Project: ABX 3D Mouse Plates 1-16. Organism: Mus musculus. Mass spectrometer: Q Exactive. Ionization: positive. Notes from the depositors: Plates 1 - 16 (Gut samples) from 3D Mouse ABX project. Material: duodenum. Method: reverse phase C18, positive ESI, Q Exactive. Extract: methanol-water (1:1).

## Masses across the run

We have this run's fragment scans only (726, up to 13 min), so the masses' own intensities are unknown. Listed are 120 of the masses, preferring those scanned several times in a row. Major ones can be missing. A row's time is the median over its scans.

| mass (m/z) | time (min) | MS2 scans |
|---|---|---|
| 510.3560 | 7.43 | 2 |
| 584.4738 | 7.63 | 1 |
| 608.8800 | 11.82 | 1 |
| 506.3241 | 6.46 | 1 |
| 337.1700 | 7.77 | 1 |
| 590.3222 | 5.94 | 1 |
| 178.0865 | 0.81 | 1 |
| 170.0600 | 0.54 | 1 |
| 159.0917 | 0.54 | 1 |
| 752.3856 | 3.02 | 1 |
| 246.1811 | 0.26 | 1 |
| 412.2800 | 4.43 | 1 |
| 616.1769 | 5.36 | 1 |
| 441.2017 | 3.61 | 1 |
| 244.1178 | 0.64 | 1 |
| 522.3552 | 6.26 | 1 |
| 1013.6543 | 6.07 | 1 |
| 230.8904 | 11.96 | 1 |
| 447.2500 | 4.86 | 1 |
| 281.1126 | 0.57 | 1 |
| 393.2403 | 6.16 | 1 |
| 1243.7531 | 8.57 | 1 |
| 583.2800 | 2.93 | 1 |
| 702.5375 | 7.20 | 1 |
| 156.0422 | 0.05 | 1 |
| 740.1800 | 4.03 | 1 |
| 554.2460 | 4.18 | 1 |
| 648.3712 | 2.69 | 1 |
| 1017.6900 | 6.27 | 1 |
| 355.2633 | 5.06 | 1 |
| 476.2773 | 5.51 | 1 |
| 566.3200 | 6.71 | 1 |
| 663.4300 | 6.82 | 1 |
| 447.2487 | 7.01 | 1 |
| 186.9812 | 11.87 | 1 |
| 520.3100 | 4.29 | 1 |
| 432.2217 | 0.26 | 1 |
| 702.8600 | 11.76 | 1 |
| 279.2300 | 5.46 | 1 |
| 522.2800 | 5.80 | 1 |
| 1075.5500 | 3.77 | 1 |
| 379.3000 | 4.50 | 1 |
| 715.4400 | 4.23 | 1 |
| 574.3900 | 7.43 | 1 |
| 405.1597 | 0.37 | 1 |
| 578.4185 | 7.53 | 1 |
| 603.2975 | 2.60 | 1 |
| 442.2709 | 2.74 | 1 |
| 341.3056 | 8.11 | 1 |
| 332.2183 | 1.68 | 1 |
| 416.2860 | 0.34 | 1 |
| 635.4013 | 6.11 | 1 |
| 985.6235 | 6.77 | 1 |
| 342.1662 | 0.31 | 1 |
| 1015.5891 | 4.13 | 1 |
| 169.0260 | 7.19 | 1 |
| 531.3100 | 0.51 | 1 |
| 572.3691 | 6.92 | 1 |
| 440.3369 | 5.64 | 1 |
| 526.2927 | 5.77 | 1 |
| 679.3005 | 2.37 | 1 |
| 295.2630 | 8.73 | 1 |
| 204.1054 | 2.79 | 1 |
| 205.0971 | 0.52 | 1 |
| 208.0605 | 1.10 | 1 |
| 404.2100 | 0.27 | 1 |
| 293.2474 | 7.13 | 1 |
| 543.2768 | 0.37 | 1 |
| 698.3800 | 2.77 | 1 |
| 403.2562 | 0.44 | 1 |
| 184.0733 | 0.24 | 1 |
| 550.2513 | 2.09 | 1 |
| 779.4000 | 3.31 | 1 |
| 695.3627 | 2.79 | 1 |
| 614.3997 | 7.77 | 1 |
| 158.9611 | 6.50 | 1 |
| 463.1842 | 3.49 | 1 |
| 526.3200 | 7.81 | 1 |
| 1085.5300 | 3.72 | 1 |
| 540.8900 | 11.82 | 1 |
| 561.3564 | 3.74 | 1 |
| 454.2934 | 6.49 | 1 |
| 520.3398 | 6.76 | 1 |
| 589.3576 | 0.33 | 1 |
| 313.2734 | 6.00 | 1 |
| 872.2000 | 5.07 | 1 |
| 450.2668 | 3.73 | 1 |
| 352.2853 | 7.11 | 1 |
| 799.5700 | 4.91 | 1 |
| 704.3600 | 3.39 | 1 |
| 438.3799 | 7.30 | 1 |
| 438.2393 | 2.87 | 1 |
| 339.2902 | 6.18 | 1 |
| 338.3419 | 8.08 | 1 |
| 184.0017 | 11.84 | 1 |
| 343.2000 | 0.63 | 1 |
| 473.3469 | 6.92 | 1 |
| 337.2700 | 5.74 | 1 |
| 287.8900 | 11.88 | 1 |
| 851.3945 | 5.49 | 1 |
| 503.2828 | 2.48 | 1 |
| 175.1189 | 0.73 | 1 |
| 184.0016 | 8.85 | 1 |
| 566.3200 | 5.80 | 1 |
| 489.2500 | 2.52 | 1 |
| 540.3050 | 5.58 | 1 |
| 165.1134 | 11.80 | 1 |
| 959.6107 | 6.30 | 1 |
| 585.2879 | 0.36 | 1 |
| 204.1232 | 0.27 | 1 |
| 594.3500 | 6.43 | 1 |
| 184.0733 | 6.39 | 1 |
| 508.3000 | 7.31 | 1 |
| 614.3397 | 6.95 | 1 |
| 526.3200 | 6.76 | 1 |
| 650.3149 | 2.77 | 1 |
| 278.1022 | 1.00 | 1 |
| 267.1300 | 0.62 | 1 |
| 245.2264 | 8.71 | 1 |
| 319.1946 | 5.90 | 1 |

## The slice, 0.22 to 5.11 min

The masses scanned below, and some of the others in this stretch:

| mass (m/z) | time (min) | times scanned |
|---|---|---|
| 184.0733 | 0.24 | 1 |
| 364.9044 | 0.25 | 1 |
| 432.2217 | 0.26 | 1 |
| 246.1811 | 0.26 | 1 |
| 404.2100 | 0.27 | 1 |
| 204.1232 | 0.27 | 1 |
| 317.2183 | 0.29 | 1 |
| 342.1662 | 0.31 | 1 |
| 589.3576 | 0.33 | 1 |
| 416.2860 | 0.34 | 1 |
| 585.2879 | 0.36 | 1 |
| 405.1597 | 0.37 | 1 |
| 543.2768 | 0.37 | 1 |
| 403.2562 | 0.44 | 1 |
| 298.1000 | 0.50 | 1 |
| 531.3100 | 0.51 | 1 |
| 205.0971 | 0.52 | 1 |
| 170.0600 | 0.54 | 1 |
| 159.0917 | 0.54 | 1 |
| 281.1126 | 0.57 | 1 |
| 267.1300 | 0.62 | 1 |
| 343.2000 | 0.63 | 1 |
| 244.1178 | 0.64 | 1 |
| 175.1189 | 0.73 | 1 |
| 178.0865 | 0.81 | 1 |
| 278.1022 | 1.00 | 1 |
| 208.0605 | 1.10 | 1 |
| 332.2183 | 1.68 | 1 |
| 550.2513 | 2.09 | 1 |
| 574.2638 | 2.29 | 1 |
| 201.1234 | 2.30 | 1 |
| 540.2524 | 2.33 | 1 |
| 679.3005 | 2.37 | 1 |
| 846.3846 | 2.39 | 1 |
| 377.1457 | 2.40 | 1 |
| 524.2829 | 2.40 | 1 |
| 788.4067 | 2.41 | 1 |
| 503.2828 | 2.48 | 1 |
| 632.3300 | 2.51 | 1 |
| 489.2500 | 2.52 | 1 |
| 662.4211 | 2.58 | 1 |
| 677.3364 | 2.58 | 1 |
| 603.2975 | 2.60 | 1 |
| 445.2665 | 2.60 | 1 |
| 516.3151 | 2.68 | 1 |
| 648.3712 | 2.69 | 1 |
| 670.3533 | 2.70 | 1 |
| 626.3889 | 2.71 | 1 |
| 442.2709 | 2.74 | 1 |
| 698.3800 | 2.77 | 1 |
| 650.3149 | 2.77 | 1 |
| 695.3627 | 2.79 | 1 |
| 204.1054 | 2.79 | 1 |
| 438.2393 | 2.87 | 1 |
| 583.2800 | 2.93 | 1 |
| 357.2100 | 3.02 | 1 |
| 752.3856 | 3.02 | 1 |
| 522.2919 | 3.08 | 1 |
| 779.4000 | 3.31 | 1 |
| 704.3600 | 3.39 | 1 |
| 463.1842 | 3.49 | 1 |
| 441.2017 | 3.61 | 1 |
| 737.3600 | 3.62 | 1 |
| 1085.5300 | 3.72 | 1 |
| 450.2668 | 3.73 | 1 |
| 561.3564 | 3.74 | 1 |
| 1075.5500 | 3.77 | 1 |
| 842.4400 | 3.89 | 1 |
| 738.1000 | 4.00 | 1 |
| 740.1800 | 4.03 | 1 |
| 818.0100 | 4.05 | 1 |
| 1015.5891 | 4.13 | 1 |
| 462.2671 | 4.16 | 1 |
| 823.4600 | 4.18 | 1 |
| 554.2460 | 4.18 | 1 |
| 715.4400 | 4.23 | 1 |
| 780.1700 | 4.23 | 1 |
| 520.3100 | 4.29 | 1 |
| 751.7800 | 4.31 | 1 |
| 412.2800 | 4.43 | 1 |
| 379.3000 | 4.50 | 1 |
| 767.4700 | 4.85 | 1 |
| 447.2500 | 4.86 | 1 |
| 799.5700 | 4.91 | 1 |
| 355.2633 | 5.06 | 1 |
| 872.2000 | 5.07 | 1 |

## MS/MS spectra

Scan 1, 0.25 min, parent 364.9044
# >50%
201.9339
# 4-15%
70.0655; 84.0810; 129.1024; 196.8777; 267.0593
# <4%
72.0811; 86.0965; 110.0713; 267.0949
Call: Low-mass fragments fit 129.1024 C6H13N2O+, 84.0810 C5H10N+, 70.0655 C4H8N+.

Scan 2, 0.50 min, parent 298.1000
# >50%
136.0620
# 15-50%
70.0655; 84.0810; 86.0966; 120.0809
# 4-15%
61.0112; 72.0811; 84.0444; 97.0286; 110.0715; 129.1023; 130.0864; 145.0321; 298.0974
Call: Low-mass fragments fit 130.0864 C6H12NO2+, 129.1023 C6H13N2O+, 120.0809 C8H10N+, 110.0715 C5H8N3+, 86.0966 C5H12N+, 84.0810 C5H10N+, 84.0444 C4H6NO+, 72.0811 C4H10N+, 70.0655 C4H8N+. Commonly read as 120.0809 (phenylalanine immonium), 86.0966 (leucine or isoleucine immonium), 84.0810 (lysine or pipecolate immonium), though other structures fit.

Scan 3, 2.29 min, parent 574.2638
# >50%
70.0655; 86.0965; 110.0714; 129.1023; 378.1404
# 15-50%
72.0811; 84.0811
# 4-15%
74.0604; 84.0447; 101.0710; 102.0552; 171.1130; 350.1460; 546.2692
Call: Low-mass fragments fit 171.1130 C8H15N2O2+, 129.1023 C6H13N2O+, 110.0714 C5H8N3+, 102.0552 C4H8NO2+, 101.0710 C4H9N2O+, 86.0965 C5H12N+, 84.0811 C5H10N+, 84.0447 C4H6NO+, 74.0604 C3H8NO+, 72.0811 C4H10N+, 70.0655 C4H8N+. Commonly read as 110.0714 (histidine immonium), 86.0965 (leucine or isoleucine immonium), 84.0811 (lysine or pipecolate immonium), though other structures fit.

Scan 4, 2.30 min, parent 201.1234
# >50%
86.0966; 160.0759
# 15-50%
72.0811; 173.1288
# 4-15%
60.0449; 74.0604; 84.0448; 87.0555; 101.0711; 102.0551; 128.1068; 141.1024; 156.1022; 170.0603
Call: The ion is C9H17N2O3+.
Structure candidates for C9H16N2O3 [M+H]+, most likely first: CC(C)CC1N=C(O)C(CO)N=C1O (8%); Cyclo-(Ile-Ser), CCC(C)C1NC(=O)C(CO)NC1=O (3%); not listed (89%)
Peaks: 173.1288 = C8H17N2O2+ (loss of CO); 156.1022 = C8H14NO2+ (loss of CH3NO); 141.1024 = C7H13N2O+ (loss of C2H4O2); 128.1068 = C7H14NO+ (loss of C2H3NO2); 102.0551 = C4H8NO2+ (loss of C5H9NO); 101.0711 = C4H9N2O+; 87.0555 = C3H7N2O+; 86.0966 = C5H12N+; 84.0448 = C4H6NO+; 74.0604 = C3H8NO+; 72.0811 = C4H10N+; 60.0449 = C2H6NO+

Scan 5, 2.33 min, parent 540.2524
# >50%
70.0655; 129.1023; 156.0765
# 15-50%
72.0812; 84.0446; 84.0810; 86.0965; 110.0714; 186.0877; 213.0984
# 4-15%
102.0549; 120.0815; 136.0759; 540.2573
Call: Low-mass fragments fit 156.0765 C6H10N3O2+, 136.0759 C8H10NO+, 129.1023 C6H13N2O+, 120.0815 C8H10N+, 110.0714 C5H8N3+, 102.0549 C4H8NO2+, 86.0965 C5H12N+, 84.0810 C5H10N+, 84.0446 C4H6NO+, 72.0812 C4H10N+, 70.0655 C4H8N+. Commonly read as 110.0714 (histidine immonium), 86.0965 (leucine or isoleucine immonium), 84.0810 (lysine or pipecolate immonium), though other structures fit.

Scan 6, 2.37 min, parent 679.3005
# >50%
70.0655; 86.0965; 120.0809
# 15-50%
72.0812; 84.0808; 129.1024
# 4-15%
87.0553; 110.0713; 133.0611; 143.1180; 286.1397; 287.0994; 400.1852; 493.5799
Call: Best ion formula, uncertain: C35H43N4O10+. This spectrum alone may not be enough to confirm it.
Structure candidates for C35H42N4O10 [M+H]+, most likely first: Hv-NCC-1, COC(=O)C1C(=O)c2c([nH]c(Cc3[nH]c(C=O)c(C)c3CCO)c2C)C1c1[nH]c(CC2NC(=O)C(C(O)CO)=C2C)c(C)c1CCC(=O)O (15%); not listed (85%)
Peaks: 287.0994 = C10H15N4O6+; 286.1397 = C12H20N3O5+; 143.1180 = C7H15N2O+; 133.0611 = C4H9N2O3+; 129.1024 = C6H13N2O+; 120.0809 = C8H10N+; 110.0713 = C5H8N3+; 87.0553 = C3H7N2O+; 86.0965 = C5H12N+; 84.0808 = C5H10N+; 72.0812 = C4H10N+; 70.0655 = C4H8N+

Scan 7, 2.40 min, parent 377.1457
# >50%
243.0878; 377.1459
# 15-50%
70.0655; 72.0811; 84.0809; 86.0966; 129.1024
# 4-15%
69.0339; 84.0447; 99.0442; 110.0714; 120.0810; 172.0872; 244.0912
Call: Likely Riboflavin, Cc1cc2nc3c(=O)[nH]c(=O)nc-3n(CC(O)C(O)C(O)CO)c2cc1C (C17H20N4O6, [M+H]+). Likely class: Pteridines and derivatives.
Structure candidates for C17H20N4O6 [M+H]+, most likely first: Riboflavin, Cc1cc2nc3c(=O)[nH]c(=O)nc-3n(CC(O)C(O)C(O)CO)c2cc1C (88%); not listed (12%)
Peaks: 377.1459 = C17H21N4O6+ (precursor); 243.0878 = C12H11N4O2+ from *n1c2nc(=O)[nH]c(=O)c-2nc2cc(C)c(C)cc21; 172.0872 = C10H10N3+; 129.1024 = C6H13N2O+; 120.0810 = C8H10N+; 110.0714 = C5H8N3+; 99.0442 = C5H7O2+; 86.0966 = C5H12N+; 84.0809 = C5H10N+; 84.0447 = C4H6NO+; 72.0811 = C4H10N+; 70.0655 = C4H8N+; 69.0339 = C4H5O+

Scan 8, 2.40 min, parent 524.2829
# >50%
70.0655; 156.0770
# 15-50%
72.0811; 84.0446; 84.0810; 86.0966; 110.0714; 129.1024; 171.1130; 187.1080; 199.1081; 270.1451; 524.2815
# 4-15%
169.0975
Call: Likely formula C23H37N7O7 ([M+H]+, ion C23H38N7O7+). This scan alone may not settle the call.
Structure candidates for C23H37N7O7 [M+H]+, most likely first: CC(NC(=O)C1CCCN1C(=O)C(N)C(C)O)C(=O)NC(C(=O)NC(Cc1cnc[nH]1)C(=O)O)C(C)C (in silico) (15%); not listed (85%)
Peaks: 524.2815 = C23H38N7O7+ (precursor); 270.1451 = C12H20N3O4+; 199.1081 = C9H15N2O3+; 187.1080 = C8H15N2O3+; 171.1130 = C8H15N2O2+; 169.0975 = C8H13N2O2+; 156.0770 = C6H10N3O2+; 129.1024 = C6H13N2O+; 110.0714 = C5H8N3+; 86.0966 = C5H12N+; 84.0810 = C5H10N+; 84.0446 = C4H6NO+; 72.0811 = C4H10N+; 70.0655 = C4H8N+

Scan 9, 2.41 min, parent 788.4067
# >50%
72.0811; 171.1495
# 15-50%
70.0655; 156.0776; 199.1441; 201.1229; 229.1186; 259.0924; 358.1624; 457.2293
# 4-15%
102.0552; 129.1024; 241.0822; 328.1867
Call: Low-mass fragments fit 171.1495 C9H19N2O+, 129.1024 C6H13N2O+, 102.0552 C4H8NO2+, 72.0811 C4H10N+, 70.0655 C4H8N+. Commonly read as 70.0655 (proline immonium), though other structures fit.

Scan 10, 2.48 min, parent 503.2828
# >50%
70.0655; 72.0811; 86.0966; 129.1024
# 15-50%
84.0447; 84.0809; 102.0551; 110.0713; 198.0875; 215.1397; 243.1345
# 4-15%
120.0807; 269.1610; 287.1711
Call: Formula candidates: C21H39N6O8+ 0.12. Low-mass fragments fit 129.1024 C6H13N2O+, 120.0807 C8H10N+, 110.0713 C5H8N3+, 102.0551 C4H8NO2+, 86.0966 C5H12N+, 84.0809 C5H10N+, 84.0447 C4H6NO+, 72.0811 C4H10N+, 70.0655 C4H8N+. Commonly read as 110.0713 (histidine immonium), 86.0966 (leucine or isoleucine immonium), 84.0809 (lysine or pipecolate immonium), though other structures fit.

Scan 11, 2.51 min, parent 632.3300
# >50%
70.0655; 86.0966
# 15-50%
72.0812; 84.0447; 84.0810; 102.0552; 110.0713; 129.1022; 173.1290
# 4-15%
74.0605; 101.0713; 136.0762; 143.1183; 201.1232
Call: Formula candidates: C34H47N3NaO7+ 0.47. Low-mass fragments fit 173.1290 C8H17N2O2+, 143.1183 C7H15N2O+, 136.0762 C8H10NO+, 129.1022 C6H13N2O+, 110.0713 C5H8N3+, 102.0552 C4H8NO2+, 101.0713 C4H9N2O+, 86.0966 C5H12N+, 84.0810 C5H10N+, 84.0447 C4H6NO+, 74.0605 C3H8NO+, 72.0812 C4H10N+, 70.0655 C4H8N+. Commonly read as 110.0713 (histidine immonium), 86.0966 (leucine or isoleucine immonium), 84.0810 (lysine or pipecolate immonium), though other structures fit.

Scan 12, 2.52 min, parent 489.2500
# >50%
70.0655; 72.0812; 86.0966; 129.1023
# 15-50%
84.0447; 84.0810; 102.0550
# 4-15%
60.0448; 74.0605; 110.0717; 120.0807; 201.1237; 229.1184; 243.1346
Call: Formula candidates: C28H33N4O4+ 0.23. Low-mass fragments fit 129.1023 C6H13N2O+, 120.0807 C8H10N+, 110.0717 C5H8N3+, 102.0550 C4H8NO2+, 86.0966 C5H12N+, 84.0810 C5H10N+, 84.0447 C4H6NO+, 74.0605 C3H8NO+, 72.0812 C4H10N+, 70.0655 C4H8N+, 60.0448 C2H6NO+. Commonly read as 86.0966 (leucine or isoleucine immonium), 84.0810 (lysine or pipecolate immonium), 84.0447 (glutamate or glutamine fragment), though other structures fit.

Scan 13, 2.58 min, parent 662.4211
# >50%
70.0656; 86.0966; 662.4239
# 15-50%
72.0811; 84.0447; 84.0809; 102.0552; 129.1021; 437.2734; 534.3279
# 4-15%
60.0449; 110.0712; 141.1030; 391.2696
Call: Best ion formula, uncertain: C31H57N7NaO7+.
Peaks: 662.4239 = C31H57N7NaO7+ (precursor); 141.1030 = C7H13N2O+; 129.1021 = C6H13N2O+; 110.0712 = C5H8N3+; 102.0552 = C4H8NO2+; 86.0966 = C5H12N+; 84.0809 = C5H10N+; 84.0447 = C4H6NO+; 72.0811 = C4H10N+; 70.0656 = C4H8N+; 60.0449 = C2H6NO+

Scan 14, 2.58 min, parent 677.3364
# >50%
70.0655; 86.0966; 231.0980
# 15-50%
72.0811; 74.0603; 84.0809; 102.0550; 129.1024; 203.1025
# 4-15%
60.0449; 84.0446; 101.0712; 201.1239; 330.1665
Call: Low-mass fragments fit 129.1024 C6H13N2O+, 102.0550 C4H8NO2+, 101.0712 C4H9N2O+, 86.0966 C5H12N+, 84.0809 C5H10N+, 84.0446 C4H6NO+, 74.0603 C3H8NO+, 72.0811 C4H10N+, 70.0655 C4H8N+, 60.0449 C2H6NO+. Commonly read as 86.0966 (leucine or isoleucine immonium), 84.0809 (lysine or pipecolate immonium), 70.0655 (proline immonium), though other structures fit.

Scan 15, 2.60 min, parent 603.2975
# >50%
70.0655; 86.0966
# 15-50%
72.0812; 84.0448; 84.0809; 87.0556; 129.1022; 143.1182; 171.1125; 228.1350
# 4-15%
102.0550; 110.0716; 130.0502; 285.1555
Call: Best ion formula, uncertain: C25H43N6O11+.
Peaks: 228.1350 = C10H18N3O3+; 171.1125 = C8H15N2O2+; 143.1182 = C7H15N2O+; 130.0502 = C5H8NO3+; 129.1022 = C6H13N2O+; 110.0716 = C5H8N3+; 102.0550 = C4H8NO2+; 87.0556 = C3H7N2O+; 86.0966 = C5H12N+; 84.0809 = C5H10N+; 84.0448 = C4H6NO+; 72.0812 = C4H10N+; 70.0655 = C4H8N+

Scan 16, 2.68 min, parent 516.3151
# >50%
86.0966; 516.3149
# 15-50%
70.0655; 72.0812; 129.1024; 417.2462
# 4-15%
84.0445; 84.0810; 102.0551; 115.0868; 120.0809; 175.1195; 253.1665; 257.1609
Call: Likely formula C22H41N7O7 ([M+H]+, ion C22H42N7O7+).
Peaks: 516.3149 = C22H42N7O7+ (precursor); 417.2462 = C17H33N6O6+ (loss of C5H9NO); 257.1609 = C11H21N4O3+; 253.1665 = C12H21N4O2+; 175.1195 = C6H15N4O2+; 129.1024 = C6H13N2O+; 120.0809 = C8H10N+; 115.0868 = C5H11N2O+; 102.0551 = C4H8NO2+; 86.0966 = C5H12N+; 84.0810 = C5H10N+; 84.0445 = C4H6NO+; 72.0812 = C4H10N+; 70.0655 = C4H8N+

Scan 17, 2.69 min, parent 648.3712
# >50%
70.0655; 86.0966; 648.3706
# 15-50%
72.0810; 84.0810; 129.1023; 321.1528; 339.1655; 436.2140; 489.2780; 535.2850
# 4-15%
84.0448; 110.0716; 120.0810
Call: Best ion formula, uncertain: C29H51N7NaO8+. This ion alone may not settle the call.
Peaks: 648.3706 = C29H51N7NaO8+ (precursor); 535.2850 = C23H40N6NaO7+; 129.1023 = C6H13N2O+; 120.0810 = C8H10N+; 110.0716 = C5H8N3+; 86.0966 = C5H12N+; 84.0810 = C5H10N+; 84.0448 = C4H6NO+; 72.0810 = C4H10N+; 70.0655 = C4H8N+

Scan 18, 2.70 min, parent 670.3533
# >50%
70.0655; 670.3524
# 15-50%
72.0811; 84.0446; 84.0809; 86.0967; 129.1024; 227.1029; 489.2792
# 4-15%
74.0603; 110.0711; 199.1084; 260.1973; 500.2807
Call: Low-mass fragments fit 129.1024 C6H13N2O+, 110.0711 C5H8N3+, 86.0967 C5H12N+, 84.0809 C5H10N+, 84.0446 C4H6NO+, 74.0603 C3H8NO+, 72.0811 C4H10N+, 70.0655 C4H8N+. Commonly read as 86.0967 (leucine or isoleucine immonium), 84.0809 (lysine or pipecolate immonium), 84.0446 (glutamate or glutamine fragment), though other structures fit.

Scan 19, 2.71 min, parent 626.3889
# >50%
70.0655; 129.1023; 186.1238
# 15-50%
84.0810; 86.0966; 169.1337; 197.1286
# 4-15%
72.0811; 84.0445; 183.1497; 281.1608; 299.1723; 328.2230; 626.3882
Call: Likely formula C29H51N7O8 ([M+H]+, ion C29H52N7O8+).
Peaks: 626.3882 = C29H52N7O8+ (precursor); 328.2230 = C16H30N3O4+; 299.1723 = C13H23N4O4+; 197.1286 = C10H17N2O2+; 186.1238 = C8H16N3O2+; 183.1497 = C10H19N2O+; 169.1337 = C9H17N2O+; 129.1023 = C6H13N2O+; 86.0966 = C5H12N+; 84.0810 = C5H10N+; 84.0445 = C4H6NO+; 72.0811 = C4H10N+; 70.0655 = C4H8N+

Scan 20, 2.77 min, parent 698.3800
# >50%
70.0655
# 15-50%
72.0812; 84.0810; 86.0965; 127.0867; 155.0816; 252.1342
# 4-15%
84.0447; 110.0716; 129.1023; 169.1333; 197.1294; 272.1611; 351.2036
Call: Ion C30H52N9O10+; neutral C30H51N9O10, RDBE 10; structure open.
Peaks: 252.1342 = C12H18N3O3+; 197.1294 = C10H17N2O2+; 169.1333 = C9H17N2O+; 155.0816 = C7H11N2O2+; 129.1023 = C6H13N2O+; 127.0867 = C6H11N2O+; 110.0716 = C5H8N3+; 86.0965 = C5H12N+; 84.0810 = C5H10N+; 84.0447 = C4H6NO+; 72.0812 = C4H10N+; 70.0655 = C4H8N+

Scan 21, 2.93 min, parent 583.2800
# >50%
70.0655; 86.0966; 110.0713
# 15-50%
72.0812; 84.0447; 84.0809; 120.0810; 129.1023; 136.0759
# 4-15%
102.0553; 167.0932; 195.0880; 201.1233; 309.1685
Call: Formula candidates: C27H43N4O8S+ 0.37. Low-mass fragments fit 167.0932 C7H11N4O+, 136.0759 C8H10NO+, 129.1023 C6H13N2O+, 120.0810 C8H10N+, 110.0713 C5H8N3+, 102.0553 C4H8NO2+, 86.0966 C5H12N+, 84.0809 C5H10N+, 84.0447 C4H6NO+, 72.0812 C4H10N+, 70.0655 C4H8N+. Commonly read as 136.0759 (tyrosine immonium), 120.0810 (phenylalanine immonium), 110.0713 (histidine immonium), though other structures fit.

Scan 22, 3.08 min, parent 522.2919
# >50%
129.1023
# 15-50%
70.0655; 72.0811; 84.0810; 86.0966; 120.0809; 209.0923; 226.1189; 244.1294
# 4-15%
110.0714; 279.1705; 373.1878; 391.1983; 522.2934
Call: Likely formula C25H39N5O7 ([M+H]+, ion C25H40N5O7+).
Structure candidates for C25H39N5O7 [M+H]+, most likely first: CC(C)CC(NC(=O)C(Cc1ccccc1)NC(=O)C(CCCCN)NC(=O)C(N)CC(=O)O)C(=O)O (in silico) (5%); CCC(C)C(NC(=O)C(Cc1ccccc1)NC(=O)C(CCCCN)NC(=O)C(N)CC(=O)O)C(=O)O (in silico) (5%); not listed (90%)
Peaks: 522.2934 = C25H40N5O7+ (precursor); 391.1983 = C19H27N4O5+; 373.1878 = C19H25N4O4+; 279.1705 = C15H23N2O3+; 244.1294 = C10H18N3O4+; 226.1189 = C10H16N3O3+; 209.0923 = C10H13N2O3+; 129.1023 = C6H13N2O+; 120.0809 = C8H10N+; 110.0714 = C5H8N3+; 86.0966 = C5H12N+; 84.0810 = C5H10N+; 72.0811 = C4H10N+; 70.0655 = C4H8N+

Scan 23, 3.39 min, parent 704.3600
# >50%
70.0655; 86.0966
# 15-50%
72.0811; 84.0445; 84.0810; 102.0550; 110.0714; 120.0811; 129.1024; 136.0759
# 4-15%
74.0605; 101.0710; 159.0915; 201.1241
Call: The ion is C33H50N7O10+.
Peaks: 201.1241 = C9H17N2O3+; 159.0915 = C10H11N2+; 136.0759 = C8H10NO+; 129.1024 = C6H13N2O+; 120.0811 = C8H10N+; 110.0714 = C5H8N3+; 102.0550 = C4H8NO2+; 101.0710 = C4H9N2O+; 86.0966 = C5H12N+; 84.0810 = C5H10N+; 84.0445 = C4H6NO+; 74.0605 = C3H8NO+; 72.0811 = C4H10N+; 70.0655 = C4H8N+

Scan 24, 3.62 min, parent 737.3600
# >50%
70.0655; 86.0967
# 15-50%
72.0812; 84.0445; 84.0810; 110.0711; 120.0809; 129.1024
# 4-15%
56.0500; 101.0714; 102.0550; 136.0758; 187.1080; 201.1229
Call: Low-mass fragments fit 136.0758 C8H10NO+, 129.1024 C6H13N2O+, 120.0809 C8H10N+, 110.0711 C5H8N3+, 102.0550 C4H8NO2+, 86.0967 C5H12N+, 84.0810 C5H10N+, 84.0445 C4H6NO+, 72.0812 C4H10N+, 70.0655 C4H8N+, 56.0500 C3H6N+. Commonly read as 120.0809 (phenylalanine immonium), 110.0711 (histidine immonium), 86.0967 (leucine or isoleucine immonium), though other structures fit.

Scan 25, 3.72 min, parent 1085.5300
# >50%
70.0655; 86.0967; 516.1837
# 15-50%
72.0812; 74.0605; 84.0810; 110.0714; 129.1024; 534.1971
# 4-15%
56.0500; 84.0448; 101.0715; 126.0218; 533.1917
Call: Low-mass fragments fit 129.1024 C6H13N2O+, 110.0714 C5H8N3+, 101.0715 C4H9N2O+, 86.0967 C5H12N+, 84.0810 C5H10N+, 84.0448 C4H6NO+, 74.0605 C3H8NO+, 72.0812 C4H10N+, 70.0655 C4H8N+, 56.0500 C3H6N+. Commonly read as 110.0714 (histidine immonium), 86.0967 (leucine or isoleucine immonium), 84.0810 (lysine or pipecolate immonium), though other structures fit.

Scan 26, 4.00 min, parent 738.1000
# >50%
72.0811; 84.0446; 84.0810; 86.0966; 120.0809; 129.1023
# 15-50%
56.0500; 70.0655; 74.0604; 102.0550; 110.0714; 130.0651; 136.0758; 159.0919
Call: Low-mass fragments fit 159.0919 C10H11N2+, 136.0758 C8H10NO+, 130.0651 C9H8N+, 129.1023 C6H13N2O+, 120.0809 C8H10N+, 110.0714 C5H8N3+, 102.0550 C4H8NO2+, 86.0966 C5H12N+, 84.0810 C5H10N+, 84.0446 C4H6NO+, 74.0604 C3H8NO+, 72.0811 C4H10N+, 70.0655 C4H8N+, 56.0500 C3H6N+. Commonly read as 159.0919 (tryptophan immonium), 136.0758 (tyrosine immonium), 130.0651 (indole methylene), though other structures fit.

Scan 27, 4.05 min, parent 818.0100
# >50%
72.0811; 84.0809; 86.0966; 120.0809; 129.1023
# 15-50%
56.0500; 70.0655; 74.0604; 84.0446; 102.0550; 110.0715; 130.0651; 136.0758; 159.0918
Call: Low-mass fragments fit 159.0918 C10H11N2+, 136.0758 C8H10NO+, 130.0651 C9H8N+, 129.1023 C6H13N2O+, 120.0809 C8H10N+, 110.0715 C5H8N3+, 102.0550 C4H8NO2+, 86.0966 C5H12N+, 84.0809 C5H10N+, 84.0446 C4H6NO+, 74.0604 C3H8NO+, 72.0811 C4H10N+, 70.0655 C4H8N+, 56.0500 C3H6N+. Commonly read as 159.0918 (tryptophan immonium), 136.0758 (tyrosine immonium), 130.0651 (indole methylene), though other structures fit.

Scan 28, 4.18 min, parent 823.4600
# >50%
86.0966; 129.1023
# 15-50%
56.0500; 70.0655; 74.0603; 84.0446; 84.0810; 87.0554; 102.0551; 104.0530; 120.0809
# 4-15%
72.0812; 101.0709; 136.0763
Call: Low-mass fragments fit 136.0763 C8H10NO+, 129.1023 C6H13N2O+, 120.0809 C8H10N+, 102.0551 C4H8NO2+, 101.0709 C4H9N2O+, 87.0554 C3H7N2O+, 86.0966 C5H12N+, 84.0810 C5H10N+, 84.0446 C4H6NO+, 74.0603 C3H8NO+, 72.0812 C4H10N+, 70.0655 C4H8N+, 56.0500 C3H6N+. Commonly read as 120.0809 (phenylalanine immonium), 86.0966 (leucine or isoleucine immonium), 84.0810 (lysine or pipecolate immonium), though other structures fit.

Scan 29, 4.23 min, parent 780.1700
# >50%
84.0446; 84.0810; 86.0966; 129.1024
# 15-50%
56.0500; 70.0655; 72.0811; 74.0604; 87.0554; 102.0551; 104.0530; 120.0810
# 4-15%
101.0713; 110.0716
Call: Low-mass fragments fit 129.1024 C6H13N2O+, 120.0810 C8H10N+, 110.0716 C5H8N3+, 102.0551 C4H8NO2+, 101.0713 C4H9N2O+, 87.0554 C3H7N2O+, 86.0966 C5H12N+, 84.0810 C5H10N+, 84.0446 C4H6NO+, 74.0604 C3H8NO+, 72.0811 C4H10N+, 70.0655 C4H8N+, 56.0500 C3H6N+. Commonly read as 120.0810 (phenylalanine immonium), 86.0966 (leucine or isoleucine immonium), 84.0810 (lysine or pipecolate immonium), though other structures fit.

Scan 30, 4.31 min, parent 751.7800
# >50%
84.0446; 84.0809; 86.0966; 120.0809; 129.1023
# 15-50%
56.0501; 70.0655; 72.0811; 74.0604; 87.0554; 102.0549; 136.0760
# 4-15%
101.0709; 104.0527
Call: Low-mass fragments fit 136.0760 C8H10NO+, 129.1023 C6H13N2O+, 120.0809 C8H10N+, 102.0549 C4H8NO2+, 101.0709 C4H9N2O+, 87.0554 C3H7N2O+, 86.0966 C5H12N+, 84.0809 C5H10N+, 84.0446 C4H6NO+, 74.0604 C3H8NO+, 72.0811 C4H10N+, 70.0655 C4H8N+, 56.0501 C3H6N+. Commonly read as 136.0760 (tyrosine immonium), 120.0809 (phenylalanine immonium), 86.0966 (leucine or isoleucine immonium), though other structures fit.

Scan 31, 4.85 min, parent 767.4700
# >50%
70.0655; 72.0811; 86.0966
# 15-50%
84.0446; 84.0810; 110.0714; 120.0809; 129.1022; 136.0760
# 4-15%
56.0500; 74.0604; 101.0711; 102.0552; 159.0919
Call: Low-mass fragments fit 159.0919 C10H11N2+, 136.0760 C8H10NO+, 129.1022 C6H13N2O+, 120.0809 C8H10N+, 110.0714 C5H8N3+, 102.0552 C4H8NO2+, 101.0711 C4H9N2O+, 86.0966 C5H12N+, 84.0810 C5H10N+, 84.0446 C4H6NO+, 74.0604 C3H8NO+, 72.0811 C4H10N+, 70.0655 C4H8N+, 56.0500 C3H6N+. Commonly read as 136.0760 (tyrosine immonium), 120.0809 (phenylalanine immonium), 110.0714 (histidine immonium), though other structures fit.

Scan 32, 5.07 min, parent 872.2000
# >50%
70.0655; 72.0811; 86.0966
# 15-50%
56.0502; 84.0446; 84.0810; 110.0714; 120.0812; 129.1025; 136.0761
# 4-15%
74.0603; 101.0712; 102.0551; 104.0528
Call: Low-mass fragments fit 136.0761 C8H10NO+, 129.1025 C6H13N2O+, 120.0812 C8H10N+, 110.0714 C5H8N3+, 102.0551 C4H8NO2+, 101.0712 C4H9N2O+, 86.0966 C5H12N+, 84.0810 C5H10N+, 84.0446 C4H6NO+, 74.0603 C3H8NO+, 72.0811 C4H10N+, 70.0655 C4H8N+, 56.0502 C3H6N+. Commonly read as 136.0761 (tyrosine immonium), 120.0812 (phenylalanine immonium), 110.0714 (histidine immonium), though other structures fit.

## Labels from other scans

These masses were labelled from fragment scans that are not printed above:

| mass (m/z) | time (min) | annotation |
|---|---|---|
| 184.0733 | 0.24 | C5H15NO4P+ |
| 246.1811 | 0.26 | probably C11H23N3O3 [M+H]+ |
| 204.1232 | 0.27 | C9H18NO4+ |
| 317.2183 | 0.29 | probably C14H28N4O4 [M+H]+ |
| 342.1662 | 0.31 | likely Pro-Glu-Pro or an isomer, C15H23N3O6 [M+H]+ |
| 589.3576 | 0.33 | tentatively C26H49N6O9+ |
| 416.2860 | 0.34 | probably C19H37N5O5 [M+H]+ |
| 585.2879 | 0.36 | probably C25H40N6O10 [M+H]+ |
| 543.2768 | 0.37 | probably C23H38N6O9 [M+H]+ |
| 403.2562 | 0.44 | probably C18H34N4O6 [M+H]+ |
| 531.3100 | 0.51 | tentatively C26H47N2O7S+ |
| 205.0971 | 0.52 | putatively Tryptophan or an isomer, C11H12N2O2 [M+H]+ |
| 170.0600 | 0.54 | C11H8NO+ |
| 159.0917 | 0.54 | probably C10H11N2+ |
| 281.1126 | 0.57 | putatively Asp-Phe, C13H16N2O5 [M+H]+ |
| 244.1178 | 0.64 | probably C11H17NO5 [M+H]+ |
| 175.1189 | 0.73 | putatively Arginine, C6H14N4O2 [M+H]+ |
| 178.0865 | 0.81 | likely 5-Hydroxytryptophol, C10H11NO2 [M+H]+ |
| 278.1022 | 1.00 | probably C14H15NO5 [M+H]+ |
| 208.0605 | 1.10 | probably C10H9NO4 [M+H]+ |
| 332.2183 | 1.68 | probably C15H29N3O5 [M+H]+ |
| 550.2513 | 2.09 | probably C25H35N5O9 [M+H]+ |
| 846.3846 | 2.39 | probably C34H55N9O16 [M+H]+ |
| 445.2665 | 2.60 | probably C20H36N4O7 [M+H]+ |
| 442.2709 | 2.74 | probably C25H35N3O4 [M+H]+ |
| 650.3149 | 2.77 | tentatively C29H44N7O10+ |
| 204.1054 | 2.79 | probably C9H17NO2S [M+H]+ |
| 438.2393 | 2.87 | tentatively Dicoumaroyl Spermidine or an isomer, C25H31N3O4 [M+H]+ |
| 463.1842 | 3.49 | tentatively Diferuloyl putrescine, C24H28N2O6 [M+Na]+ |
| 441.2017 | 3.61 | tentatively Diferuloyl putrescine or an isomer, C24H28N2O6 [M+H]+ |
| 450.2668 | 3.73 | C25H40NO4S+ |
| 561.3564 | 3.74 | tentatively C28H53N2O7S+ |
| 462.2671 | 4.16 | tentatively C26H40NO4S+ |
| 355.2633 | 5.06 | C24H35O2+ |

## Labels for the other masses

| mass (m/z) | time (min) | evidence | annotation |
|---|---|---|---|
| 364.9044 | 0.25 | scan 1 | not assigned |
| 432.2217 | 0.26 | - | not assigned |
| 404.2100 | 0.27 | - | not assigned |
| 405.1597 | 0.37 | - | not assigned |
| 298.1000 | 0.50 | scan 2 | not assigned |
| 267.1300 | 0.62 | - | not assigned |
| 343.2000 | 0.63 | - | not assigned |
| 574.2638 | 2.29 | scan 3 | not assigned |
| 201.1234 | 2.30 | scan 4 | C9H17N2O3+ |
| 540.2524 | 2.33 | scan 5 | not assigned |
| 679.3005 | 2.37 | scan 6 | tentatively C35H43N4O10+ |
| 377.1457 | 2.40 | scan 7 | likely Riboflavin, C17H20N4O6 [M+H]+ |
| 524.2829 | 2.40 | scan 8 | probably C23H37N7O7 [M+H]+ |
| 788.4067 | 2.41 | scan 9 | not assigned |
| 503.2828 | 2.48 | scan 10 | not assigned |
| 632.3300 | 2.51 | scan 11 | not assigned |
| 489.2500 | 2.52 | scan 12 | not assigned |
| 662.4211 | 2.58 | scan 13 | tentatively C31H57N7NaO7+ |
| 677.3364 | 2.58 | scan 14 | not assigned |
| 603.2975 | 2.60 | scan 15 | tentatively C25H43N6O11+ |
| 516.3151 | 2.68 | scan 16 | probably C22H41N7O7 [M+H]+ |
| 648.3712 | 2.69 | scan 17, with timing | probably [M+Na]+ of the molecule that gives 626.3889 (C29H51N7O8) |
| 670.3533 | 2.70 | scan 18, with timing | probably [M+2Na-H]+ of the molecule that gives 626.3889 (C29H51N7O8) |
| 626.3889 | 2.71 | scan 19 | probably C29H51N7O8 [M+H]+ |
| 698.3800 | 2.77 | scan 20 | C30H52N9O10+ |
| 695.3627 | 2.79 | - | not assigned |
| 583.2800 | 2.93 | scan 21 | not assigned |
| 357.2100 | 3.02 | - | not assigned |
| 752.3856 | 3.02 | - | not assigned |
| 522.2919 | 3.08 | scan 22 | probably C25H39N5O7 [M+H]+ |
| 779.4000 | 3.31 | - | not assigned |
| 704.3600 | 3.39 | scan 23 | C33H50N7O10+ |
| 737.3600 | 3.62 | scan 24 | not assigned |
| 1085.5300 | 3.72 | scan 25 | not assigned |
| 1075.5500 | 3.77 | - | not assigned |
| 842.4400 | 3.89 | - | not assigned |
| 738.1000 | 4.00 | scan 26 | not assigned |
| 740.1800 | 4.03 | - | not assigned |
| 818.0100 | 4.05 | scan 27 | not assigned |
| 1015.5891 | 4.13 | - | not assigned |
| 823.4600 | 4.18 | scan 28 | not assigned |
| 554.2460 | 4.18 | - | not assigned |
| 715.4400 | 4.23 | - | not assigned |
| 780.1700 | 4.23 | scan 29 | not assigned |
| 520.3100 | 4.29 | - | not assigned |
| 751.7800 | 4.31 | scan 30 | not assigned |
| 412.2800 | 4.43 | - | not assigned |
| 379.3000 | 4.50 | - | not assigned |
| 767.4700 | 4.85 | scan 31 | not assigned |
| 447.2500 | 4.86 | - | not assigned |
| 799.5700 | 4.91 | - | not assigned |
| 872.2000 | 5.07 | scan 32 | not assigned |

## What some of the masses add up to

- At 2.71 min, 3 masses probably come from one molecule, C29H51N7O8: 626.3889 [M+H]+, 648.3712 [M+Na]+ and 670.3533 [M+2Na-H]+.